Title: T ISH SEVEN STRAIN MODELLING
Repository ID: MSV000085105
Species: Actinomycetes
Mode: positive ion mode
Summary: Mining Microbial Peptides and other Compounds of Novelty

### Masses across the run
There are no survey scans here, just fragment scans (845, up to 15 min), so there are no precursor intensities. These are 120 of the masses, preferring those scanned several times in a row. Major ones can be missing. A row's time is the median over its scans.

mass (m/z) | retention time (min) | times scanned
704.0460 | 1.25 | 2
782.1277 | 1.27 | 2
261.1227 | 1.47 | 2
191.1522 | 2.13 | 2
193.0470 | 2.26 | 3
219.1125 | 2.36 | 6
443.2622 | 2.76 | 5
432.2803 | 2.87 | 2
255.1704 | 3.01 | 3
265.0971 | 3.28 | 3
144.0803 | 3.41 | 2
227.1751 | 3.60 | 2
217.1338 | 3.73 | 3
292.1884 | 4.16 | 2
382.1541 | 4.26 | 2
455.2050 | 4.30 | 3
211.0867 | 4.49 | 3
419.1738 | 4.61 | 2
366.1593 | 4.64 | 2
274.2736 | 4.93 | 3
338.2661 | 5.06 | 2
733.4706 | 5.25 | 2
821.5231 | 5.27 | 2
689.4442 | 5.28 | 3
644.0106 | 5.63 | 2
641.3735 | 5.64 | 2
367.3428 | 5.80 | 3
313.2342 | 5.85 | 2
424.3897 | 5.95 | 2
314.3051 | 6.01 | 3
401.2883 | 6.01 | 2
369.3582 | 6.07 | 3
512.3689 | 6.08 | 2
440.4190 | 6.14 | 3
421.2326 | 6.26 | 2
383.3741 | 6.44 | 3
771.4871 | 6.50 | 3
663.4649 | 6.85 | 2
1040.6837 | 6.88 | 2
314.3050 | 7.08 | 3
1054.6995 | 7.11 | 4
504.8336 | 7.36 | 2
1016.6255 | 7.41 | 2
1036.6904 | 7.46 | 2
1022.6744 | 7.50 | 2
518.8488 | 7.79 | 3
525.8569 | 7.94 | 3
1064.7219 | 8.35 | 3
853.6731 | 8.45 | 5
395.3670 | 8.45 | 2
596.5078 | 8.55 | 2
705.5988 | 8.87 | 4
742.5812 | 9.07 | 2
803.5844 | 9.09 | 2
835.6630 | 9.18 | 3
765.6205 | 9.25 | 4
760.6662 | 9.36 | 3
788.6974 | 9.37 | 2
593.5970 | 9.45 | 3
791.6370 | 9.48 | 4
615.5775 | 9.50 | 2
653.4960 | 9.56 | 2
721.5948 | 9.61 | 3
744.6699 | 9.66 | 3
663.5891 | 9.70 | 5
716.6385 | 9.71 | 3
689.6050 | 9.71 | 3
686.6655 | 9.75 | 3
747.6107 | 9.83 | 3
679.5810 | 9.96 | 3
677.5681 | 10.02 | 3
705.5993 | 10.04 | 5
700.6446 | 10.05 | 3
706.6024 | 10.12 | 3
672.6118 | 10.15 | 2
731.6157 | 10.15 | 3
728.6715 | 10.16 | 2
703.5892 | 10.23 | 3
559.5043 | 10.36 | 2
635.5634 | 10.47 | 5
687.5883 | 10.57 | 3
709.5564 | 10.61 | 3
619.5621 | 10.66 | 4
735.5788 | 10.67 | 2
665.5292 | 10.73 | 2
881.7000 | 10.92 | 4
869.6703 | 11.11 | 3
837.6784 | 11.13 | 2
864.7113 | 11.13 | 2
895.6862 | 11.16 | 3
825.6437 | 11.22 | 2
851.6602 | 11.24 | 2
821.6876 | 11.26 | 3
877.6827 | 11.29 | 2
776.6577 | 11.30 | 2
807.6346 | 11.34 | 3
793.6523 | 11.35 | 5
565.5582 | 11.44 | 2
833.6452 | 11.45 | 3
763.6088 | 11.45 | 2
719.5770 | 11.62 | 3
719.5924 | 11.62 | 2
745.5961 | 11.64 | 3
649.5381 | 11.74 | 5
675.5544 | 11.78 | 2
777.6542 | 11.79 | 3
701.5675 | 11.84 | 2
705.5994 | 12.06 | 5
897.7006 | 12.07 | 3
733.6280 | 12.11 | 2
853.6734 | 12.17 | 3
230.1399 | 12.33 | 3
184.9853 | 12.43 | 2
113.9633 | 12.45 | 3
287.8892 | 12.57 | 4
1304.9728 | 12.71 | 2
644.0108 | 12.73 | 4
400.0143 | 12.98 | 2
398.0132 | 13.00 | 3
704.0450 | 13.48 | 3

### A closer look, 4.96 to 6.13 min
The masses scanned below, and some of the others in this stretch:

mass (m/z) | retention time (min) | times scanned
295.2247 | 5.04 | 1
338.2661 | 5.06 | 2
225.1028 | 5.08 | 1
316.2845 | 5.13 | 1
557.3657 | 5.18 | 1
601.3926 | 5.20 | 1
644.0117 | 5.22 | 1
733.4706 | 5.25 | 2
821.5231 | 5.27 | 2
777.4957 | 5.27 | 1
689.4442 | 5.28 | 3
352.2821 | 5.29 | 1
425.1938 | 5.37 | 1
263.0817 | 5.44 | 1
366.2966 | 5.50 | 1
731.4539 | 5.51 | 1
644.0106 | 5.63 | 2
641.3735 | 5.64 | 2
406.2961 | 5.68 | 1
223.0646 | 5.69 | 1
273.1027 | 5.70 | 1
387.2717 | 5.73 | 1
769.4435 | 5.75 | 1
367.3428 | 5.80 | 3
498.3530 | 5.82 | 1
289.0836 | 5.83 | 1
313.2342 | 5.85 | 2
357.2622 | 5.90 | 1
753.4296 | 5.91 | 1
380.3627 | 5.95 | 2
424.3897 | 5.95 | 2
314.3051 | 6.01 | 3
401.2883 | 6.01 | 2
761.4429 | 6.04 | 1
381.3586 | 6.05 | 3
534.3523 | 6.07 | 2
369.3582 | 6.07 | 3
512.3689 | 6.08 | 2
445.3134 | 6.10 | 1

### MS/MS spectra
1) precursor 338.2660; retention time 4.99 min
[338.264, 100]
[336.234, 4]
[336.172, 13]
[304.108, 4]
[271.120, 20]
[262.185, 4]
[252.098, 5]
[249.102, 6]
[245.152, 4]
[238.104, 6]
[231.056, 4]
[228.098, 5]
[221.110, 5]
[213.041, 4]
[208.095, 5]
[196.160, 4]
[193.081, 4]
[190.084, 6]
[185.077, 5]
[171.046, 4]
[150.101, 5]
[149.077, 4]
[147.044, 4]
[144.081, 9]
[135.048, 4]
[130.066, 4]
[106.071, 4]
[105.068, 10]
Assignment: Fragments with one fitting formula: 130.066 C9H8N+. Often a marker: 130.066 (indole methylene); isomers are possible. No confident formula. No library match.

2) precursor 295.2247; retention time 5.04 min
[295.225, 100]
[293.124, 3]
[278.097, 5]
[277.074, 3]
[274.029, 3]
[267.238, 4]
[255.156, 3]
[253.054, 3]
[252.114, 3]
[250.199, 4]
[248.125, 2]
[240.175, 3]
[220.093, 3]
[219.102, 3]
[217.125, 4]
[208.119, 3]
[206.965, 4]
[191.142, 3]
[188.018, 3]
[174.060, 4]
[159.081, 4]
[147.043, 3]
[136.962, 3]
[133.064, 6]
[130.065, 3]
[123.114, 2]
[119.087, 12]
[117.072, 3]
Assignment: No confident formula. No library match.

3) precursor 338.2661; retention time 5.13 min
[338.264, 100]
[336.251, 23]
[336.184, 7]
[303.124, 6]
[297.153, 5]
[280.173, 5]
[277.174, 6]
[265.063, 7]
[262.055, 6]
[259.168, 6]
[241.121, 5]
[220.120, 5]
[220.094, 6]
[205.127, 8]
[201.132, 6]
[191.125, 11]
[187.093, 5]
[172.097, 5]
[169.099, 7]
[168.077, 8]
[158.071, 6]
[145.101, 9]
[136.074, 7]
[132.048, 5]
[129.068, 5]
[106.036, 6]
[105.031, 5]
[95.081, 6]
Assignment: Best ion formula, uncertain: C18H37NNaO3+. This ion alone may not settle the call.

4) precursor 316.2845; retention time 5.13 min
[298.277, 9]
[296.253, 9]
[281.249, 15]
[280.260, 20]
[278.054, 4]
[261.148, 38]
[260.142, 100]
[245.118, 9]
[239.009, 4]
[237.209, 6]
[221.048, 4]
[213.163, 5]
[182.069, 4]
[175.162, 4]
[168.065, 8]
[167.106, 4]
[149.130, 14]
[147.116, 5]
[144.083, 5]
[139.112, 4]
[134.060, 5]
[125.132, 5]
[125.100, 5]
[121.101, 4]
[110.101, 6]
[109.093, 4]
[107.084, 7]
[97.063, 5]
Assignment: Best ion formula, uncertain: C18H38NO3+. Some main peaks are unassigned, so the spectrum may be mixed.

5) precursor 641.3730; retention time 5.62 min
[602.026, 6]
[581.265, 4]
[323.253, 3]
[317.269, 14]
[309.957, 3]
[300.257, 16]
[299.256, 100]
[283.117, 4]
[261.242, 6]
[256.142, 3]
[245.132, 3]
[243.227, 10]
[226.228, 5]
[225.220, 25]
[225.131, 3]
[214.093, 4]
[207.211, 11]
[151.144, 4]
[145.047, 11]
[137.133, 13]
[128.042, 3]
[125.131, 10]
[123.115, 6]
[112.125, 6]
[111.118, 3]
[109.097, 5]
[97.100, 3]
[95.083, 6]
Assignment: Best ion formula, uncertain: C30H57O14+.
Annotated peaks:
  317.269: C18H37O4+
  299.256: C18H35O3+
  261.242: C15H33O3+
  225.220: C15H29O+
  207.211: C15H27+
  137.133: C10H17+
  125.131: C9H17+
  123.115: C9H15+

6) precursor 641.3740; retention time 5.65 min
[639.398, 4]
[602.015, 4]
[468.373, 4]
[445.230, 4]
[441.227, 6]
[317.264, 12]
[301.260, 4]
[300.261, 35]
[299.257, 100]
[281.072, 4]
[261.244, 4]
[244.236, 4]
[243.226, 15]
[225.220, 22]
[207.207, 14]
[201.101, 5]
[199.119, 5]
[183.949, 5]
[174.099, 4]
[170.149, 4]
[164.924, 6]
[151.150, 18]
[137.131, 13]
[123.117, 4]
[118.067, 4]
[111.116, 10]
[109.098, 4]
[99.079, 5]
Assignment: Best ion formula, uncertain: C30H57O14+.
Annotated peaks:
  317.264: C18H37O4+
  299.257: C18H35O3+
  225.220: C15H29O+
  137.131: C10H17+
  123.117: C9H15+
  111.116: C8H15+
  99.079: C6H11O+

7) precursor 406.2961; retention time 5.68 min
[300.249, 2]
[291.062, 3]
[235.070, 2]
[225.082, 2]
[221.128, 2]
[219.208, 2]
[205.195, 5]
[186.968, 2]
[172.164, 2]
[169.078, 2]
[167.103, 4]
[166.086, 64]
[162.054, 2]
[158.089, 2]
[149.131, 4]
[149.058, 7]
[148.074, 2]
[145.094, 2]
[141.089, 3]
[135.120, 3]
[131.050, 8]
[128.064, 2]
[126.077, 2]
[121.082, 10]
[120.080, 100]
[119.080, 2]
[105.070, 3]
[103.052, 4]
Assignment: Likely formula C24H39NO4 ([M+H]+, ion C24H40NO4+). Likely class: Carboxylic acids and derivatives.
Annotated peaks:
  205.195: C15H25+
  166.086: C9H12NO2+
  149.131: C11H17+
  149.058: C9H9O2+
  120.080: C8H10N+
  103.052: C8H7+

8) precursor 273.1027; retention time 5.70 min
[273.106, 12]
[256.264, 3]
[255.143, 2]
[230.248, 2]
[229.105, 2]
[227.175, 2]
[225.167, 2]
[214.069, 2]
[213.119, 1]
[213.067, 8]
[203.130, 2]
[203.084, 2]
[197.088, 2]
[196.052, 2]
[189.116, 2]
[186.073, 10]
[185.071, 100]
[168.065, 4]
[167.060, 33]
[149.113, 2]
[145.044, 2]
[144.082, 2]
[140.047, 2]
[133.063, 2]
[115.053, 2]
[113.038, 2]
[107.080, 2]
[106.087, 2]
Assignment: Tentatively phenyl(9H-pyrido[3,4-b]indol-1-yl)methanone, O=C(c1ccccc1)c1nccc2c1[nH]c1ccccc12 (C18H12N2O, [M+H]+). A better scan would help confirm this.
Annotated peaks:
  213.067: C17H9+ (CH4N2O lost)
  185.071: C11H9N2O+ (C7H4 lost)
  167.060: C11H7N2+
Structure candidates for C18H12N2O [M+H]+, most likely first:
  phenyl(9H-pyrido[3,4-b]indol-1-yl)methanone, O=C(c1ccccc1)c1nccc2c1[nH]c1ccccc12 (0.64)
  something else (0.36)

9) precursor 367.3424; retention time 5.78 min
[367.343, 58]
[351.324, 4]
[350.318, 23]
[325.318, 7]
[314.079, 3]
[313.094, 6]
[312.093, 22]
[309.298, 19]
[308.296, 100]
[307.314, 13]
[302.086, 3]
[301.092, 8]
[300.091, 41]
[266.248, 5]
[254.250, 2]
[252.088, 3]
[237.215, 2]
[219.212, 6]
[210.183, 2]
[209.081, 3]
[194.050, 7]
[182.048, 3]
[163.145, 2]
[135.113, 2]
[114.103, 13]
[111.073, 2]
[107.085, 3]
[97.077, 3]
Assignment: Likely formula C21H42N4O ([M+H]+, ion C21H43N4O+).
Annotated peaks:
  367.343: C21H43N4O+ (precursor)
  350.318: C21H40N3O+ (NH3 lost)
  325.318: C20H41N2O+ (CH2N2 lost)
  308.296: C20H38NO+ (CH5N3 lost)
  266.248: C17H32NO+
  219.212: C16H27+

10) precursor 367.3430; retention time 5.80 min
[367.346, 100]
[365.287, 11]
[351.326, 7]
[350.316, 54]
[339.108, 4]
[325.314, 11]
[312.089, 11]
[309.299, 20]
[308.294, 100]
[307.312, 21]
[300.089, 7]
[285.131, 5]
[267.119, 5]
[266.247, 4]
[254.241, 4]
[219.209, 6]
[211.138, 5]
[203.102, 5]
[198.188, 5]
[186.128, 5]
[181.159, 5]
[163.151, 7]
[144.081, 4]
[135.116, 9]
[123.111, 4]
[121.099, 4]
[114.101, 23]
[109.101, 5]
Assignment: Neutral losses: NH3 to 350.316. Tentative formulas, best first: C21H43N4O+ 0.98. Top candidate: [M+H]+ of C21H42N4O. Assuming C21H43N4O+: assigned ions: 350.316 C21H40N3O+, 308.294 C20H38NO+, 266.247 C17H32NO+, 219.209 C16H27+, 186.128 C13H16N+, 181.159 C12H21O+, 144.081 C10H10N+, 135.116 C10H15+, 114.101 C5H12N3+, 109.101 C8H13+. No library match.

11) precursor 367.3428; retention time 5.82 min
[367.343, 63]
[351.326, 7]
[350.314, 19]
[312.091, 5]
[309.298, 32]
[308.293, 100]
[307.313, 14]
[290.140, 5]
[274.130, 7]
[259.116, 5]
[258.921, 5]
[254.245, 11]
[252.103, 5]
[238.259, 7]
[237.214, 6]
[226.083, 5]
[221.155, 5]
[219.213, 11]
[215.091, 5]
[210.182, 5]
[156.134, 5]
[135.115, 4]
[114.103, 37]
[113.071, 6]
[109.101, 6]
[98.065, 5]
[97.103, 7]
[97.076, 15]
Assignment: Likely formula C21H42N4O ([M+H]+, ion C21H43N4O+).
Annotated peaks:
  367.343: C21H43N4O+ (precursor)
  350.314: C21H40N3O+ (NH3 lost)
  308.293: C20H38NO+ (CH5N3 lost)
  135.115: C10H15+
  114.103: C5H12N3+
  113.071: C5H9N2O+
  109.101: C8H13+
  97.076: C5H9N2+

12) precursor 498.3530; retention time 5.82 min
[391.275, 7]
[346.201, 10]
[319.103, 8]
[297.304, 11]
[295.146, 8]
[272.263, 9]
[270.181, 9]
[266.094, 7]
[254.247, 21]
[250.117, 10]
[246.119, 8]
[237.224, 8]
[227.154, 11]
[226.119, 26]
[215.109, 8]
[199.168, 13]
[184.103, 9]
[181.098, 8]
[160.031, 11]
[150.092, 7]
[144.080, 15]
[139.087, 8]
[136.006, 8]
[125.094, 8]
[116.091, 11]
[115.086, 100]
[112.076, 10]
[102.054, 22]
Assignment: Likely formula C26H47N3O6 ([M+H]+, ion C26H48N3O6+). A better scan would help confirm this.
Annotated peaks:
  391.275: C19H39N2O6+
  270.181: C13H24N3O3+
  254.247: C16H32NO+
  250.117: C12H16N3O3+
  227.154: C15H19N2+
  226.119: C10H16N3O3+
  199.168: C12H23O2+
  181.098: C9H13N2O2+
  144.080: C10H10N+
  139.087: C7H11N2O+
  115.086: C5H11N2O+
  112.076: C6H10NO+
  102.054: C4H8NO2+
Structure candidates for C26H47N3O6 [M+H]+, most likely first:
  CCCCCCCCCCCCCC(O)CC(=O)NC(CCC(=O)O)C(=O)N1CCCC1C(N)=O (in silico) (0.14)
  something else (0.86)

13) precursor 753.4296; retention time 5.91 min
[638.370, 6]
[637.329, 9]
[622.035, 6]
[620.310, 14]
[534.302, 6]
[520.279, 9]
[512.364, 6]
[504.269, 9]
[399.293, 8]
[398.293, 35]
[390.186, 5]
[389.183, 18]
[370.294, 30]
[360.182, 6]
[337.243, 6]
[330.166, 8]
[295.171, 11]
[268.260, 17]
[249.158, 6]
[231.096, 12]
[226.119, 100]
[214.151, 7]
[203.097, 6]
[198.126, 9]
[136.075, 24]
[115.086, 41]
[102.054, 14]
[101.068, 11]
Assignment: Fragments with one fitting formula: 115.086 C5H11N2O+, 102.054 C4H8NO2+. Tentative formulas, best first: C33H57N10O10+ 0.10. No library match.

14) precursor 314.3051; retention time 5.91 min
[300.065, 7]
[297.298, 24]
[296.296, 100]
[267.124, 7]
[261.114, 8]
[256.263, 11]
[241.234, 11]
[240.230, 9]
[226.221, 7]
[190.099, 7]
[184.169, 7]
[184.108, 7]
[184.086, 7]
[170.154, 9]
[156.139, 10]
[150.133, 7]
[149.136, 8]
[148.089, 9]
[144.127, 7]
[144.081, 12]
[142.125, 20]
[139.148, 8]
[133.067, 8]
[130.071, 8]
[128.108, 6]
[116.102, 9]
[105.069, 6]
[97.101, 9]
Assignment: Likely formula C19H39NO2 ([M+H]+, ion C19H40NO2+).

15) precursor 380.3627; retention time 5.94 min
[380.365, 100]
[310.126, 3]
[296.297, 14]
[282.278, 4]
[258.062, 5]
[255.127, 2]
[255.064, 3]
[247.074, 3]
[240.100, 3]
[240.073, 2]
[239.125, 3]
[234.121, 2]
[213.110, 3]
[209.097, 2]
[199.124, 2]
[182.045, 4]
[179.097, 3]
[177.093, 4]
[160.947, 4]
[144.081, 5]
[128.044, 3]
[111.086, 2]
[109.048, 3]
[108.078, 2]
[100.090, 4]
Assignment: Fragments with one fitting formula: 144.081 C10H10N+, 109.048 C3H9O4+. No confident formula. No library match.

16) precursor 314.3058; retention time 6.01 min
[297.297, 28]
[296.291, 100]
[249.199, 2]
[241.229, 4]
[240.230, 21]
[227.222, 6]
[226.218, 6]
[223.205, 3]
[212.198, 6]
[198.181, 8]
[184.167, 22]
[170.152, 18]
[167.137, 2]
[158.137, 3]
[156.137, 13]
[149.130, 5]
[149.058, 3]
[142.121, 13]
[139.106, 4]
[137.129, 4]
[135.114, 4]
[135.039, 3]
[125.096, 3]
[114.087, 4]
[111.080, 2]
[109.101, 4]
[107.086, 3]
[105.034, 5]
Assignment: Likely formula C19H39NO2 ([M+H]+, ion C19H40NO2+).
Annotated peaks:
  296.291: C19H38NO+ (H2O lost)
  240.230: C15H30NO+ (C4H10O lost)
  212.198: C13H26NO+
  170.152: C10H20NO+
  156.137: C9H18NO+
  109.101: C8H13+

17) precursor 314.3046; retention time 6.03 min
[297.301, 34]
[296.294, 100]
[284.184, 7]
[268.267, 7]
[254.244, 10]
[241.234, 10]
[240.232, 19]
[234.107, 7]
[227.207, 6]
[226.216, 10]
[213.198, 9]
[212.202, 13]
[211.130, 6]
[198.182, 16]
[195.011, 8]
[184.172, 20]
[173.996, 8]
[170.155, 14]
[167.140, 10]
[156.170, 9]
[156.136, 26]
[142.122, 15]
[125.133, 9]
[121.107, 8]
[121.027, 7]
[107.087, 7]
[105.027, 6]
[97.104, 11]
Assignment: Likely formula C19H39NO2 ([M+H]+, ion C19H40NO2+).
Annotated peaks:
  296.294: C19H38NO+ (H2O lost)
  240.232: C15H30NO+ (C4H10O lost)
  226.216: C14H28NO+ (C5H12O lost)
  156.136: C9H18NO+
  142.122: C8H16NO+

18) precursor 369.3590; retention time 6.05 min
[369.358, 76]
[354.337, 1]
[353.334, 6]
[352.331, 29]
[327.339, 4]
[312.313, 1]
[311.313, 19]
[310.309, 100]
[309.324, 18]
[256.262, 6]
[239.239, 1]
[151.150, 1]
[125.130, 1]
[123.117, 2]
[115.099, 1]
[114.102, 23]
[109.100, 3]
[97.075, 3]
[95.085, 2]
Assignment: Likely formula C21H44N4O ([M+H]+, ion C21H45N4O+).
Annotated peaks:
  369.358: C21H45N4O+ (precursor)
  352.331: C21H42N3O+ (NH3 lost)
  310.309: C20H40NO+ (CH5N3 lost)
  309.324: C20H41N2+ (CH4N2O lost)
  256.262: C16H34NO+
  114.102: C5H12N3+

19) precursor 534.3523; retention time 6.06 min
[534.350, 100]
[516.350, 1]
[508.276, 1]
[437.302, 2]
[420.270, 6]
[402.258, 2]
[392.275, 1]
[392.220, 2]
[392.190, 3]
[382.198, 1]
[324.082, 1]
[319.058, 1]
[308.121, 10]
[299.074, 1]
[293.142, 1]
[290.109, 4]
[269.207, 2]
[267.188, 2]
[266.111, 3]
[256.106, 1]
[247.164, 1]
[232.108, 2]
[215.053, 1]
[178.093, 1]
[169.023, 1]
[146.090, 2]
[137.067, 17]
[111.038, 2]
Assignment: Likely formula C27H49N3O6 ([M+Na]+, ion C27H49N3NaO6+). A better scan would help confirm this.
Annotated peaks:
  534.350: C27H49N3NaO6+ (precursor)
  308.121: C12H19N3NaO5+
  290.109: C12H17N3NaO4+
  269.207: C14H30NaO3+
  267.188: C11H27N2O5+
  178.093: C7H13N3NaO+
  169.023: C6H5N2O4+
  137.067: C5H10N2NaO+

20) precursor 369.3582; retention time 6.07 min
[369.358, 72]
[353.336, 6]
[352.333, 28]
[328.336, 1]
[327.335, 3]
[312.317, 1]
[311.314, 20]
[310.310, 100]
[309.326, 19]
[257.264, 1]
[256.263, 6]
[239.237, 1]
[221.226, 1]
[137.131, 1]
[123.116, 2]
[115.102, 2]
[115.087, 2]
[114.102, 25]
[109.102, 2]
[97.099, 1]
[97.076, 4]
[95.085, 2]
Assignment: C21H44N4O, [M+H]+, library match (level 2). SMILES NC(N)=NCCCCNC(=O)CCCCCCCCCCCCCCC Chain, branch and double-bond positions are not determined.
Annotated peaks:
  369.358: C21H45N4O+ (precursor)
  352.333: C21H42N3O+ (NH3 lost)
  327.335: C20H43N2O+ (CH2N2 lost)
  310.310: C20H40NO+ (CH5N3 lost)
  309.326: C20H41N2+ (CH4N2O lost)
  256.263: C16H34NO+
  239.237: C16H31O+
  115.087: C5H11N2O+
  114.102: C5H12N3+
  97.076: C5H9N2+
  95.085: C7H11+

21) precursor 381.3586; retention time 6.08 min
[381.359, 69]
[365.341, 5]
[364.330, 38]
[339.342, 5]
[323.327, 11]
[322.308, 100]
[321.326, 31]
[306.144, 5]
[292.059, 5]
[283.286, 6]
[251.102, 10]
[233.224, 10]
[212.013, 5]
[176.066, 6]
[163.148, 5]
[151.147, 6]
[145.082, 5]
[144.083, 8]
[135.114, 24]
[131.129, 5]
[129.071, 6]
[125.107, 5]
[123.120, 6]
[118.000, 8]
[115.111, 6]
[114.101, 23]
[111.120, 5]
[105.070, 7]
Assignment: Likely formula C22H44N4O ([M+H]+, ion C22H45N4O+). Likely class: Fatty Acyls.
Annotated peaks:
  381.359: C22H45N4O+ (precursor)
  364.330: C22H42N3O+ (NH3 lost)
  322.308: C21H40NO+ (CH5N3 lost)
  321.326: C21H41N2+ (CH4N2O lost)
  233.224: C17H29+
  163.148: C12H19+
  151.147: C11H19+
  131.129: C5H15N4+
  125.107: C7H13N2+
  115.111: C7H15O+
  114.101: C5H12N3+
  105.070: C8H9+

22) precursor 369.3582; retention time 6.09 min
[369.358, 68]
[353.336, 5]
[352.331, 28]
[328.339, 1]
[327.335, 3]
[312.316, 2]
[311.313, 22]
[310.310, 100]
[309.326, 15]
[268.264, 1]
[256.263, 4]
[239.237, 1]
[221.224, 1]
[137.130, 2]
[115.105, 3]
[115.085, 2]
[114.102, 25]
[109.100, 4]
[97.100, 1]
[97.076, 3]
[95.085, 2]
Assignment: [M+H]+ of C21H44N4O; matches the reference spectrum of C(=O)(CCCCCCCCCCCCCCC)NCCCCN=C(N)N. Chain, branch and double-bond positions are not determined.
Annotated peaks:
  369.358: C21H45N4O+ (precursor)
  352.331: C21H42N3O+ (NH3 lost)
  327.335: C20H43N2O+ (CH2N2 lost)
  310.310: C20H40NO+ (CH5N3 lost)
  309.326: C20H41N2+ (CH4N2O lost)
  256.263: C16H34NO+
  239.237: C16H31O+
  115.085: C5H11N2O+
  114.102: C5H12N3+
  97.076: C5H9N2+
  95.085: C7H11+

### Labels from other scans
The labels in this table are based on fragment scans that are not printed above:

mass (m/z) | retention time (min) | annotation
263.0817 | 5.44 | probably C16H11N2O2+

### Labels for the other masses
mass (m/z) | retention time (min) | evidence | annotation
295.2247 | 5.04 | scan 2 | not assigned
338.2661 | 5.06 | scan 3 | tentatively C18H37NNaO3+
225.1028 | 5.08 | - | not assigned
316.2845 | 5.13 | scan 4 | tentatively C18H38NO3+ (the spectrum may be mixed)
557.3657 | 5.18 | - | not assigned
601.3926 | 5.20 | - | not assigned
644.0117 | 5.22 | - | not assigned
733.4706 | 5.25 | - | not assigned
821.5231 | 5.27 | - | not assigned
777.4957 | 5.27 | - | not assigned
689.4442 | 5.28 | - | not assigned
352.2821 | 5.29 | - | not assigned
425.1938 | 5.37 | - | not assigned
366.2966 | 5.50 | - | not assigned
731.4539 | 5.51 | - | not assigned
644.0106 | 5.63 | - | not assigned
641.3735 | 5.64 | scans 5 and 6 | tentatively C30H57O14+
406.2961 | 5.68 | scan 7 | probably C24H39NO4 [M+H]+
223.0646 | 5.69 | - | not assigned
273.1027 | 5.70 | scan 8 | tentatively phenyl(9H-pyrido[3,4-b]indol-1-yl)methanone, C18H12N2O [M+H]+
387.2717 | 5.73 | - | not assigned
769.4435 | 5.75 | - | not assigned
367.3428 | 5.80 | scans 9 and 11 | probably C21H42N4O [M+H]+
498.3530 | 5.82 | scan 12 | probably C26H47N3O6 [M+H]+
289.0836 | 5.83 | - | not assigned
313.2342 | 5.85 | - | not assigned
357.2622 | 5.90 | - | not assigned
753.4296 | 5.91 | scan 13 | not assigned
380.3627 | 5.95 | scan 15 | not assigned
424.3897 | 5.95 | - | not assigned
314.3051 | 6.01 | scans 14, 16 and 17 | probably C19H39NO2 [M+H]+
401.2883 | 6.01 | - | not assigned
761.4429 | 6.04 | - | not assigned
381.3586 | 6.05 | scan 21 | probably C22H44N4O [M+H]+
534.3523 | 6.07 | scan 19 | probably C27H49N3O6 [M+Na]+
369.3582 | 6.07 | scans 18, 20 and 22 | putatively CCCCCCCCCCCCCCCC(=O)NCCCCN=C(N)N or an isomer, C21H44N4O [M+H]+
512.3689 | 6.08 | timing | probably [M+H]+ of the molecule that gives 534.3523 (C27H49N3O6)
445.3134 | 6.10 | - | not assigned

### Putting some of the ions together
- At 6.07 min, 2 masses probably come from one molecule, C27H49N3O6: 534.3523 [M+Na]+ and 512.3689 [M+H]+.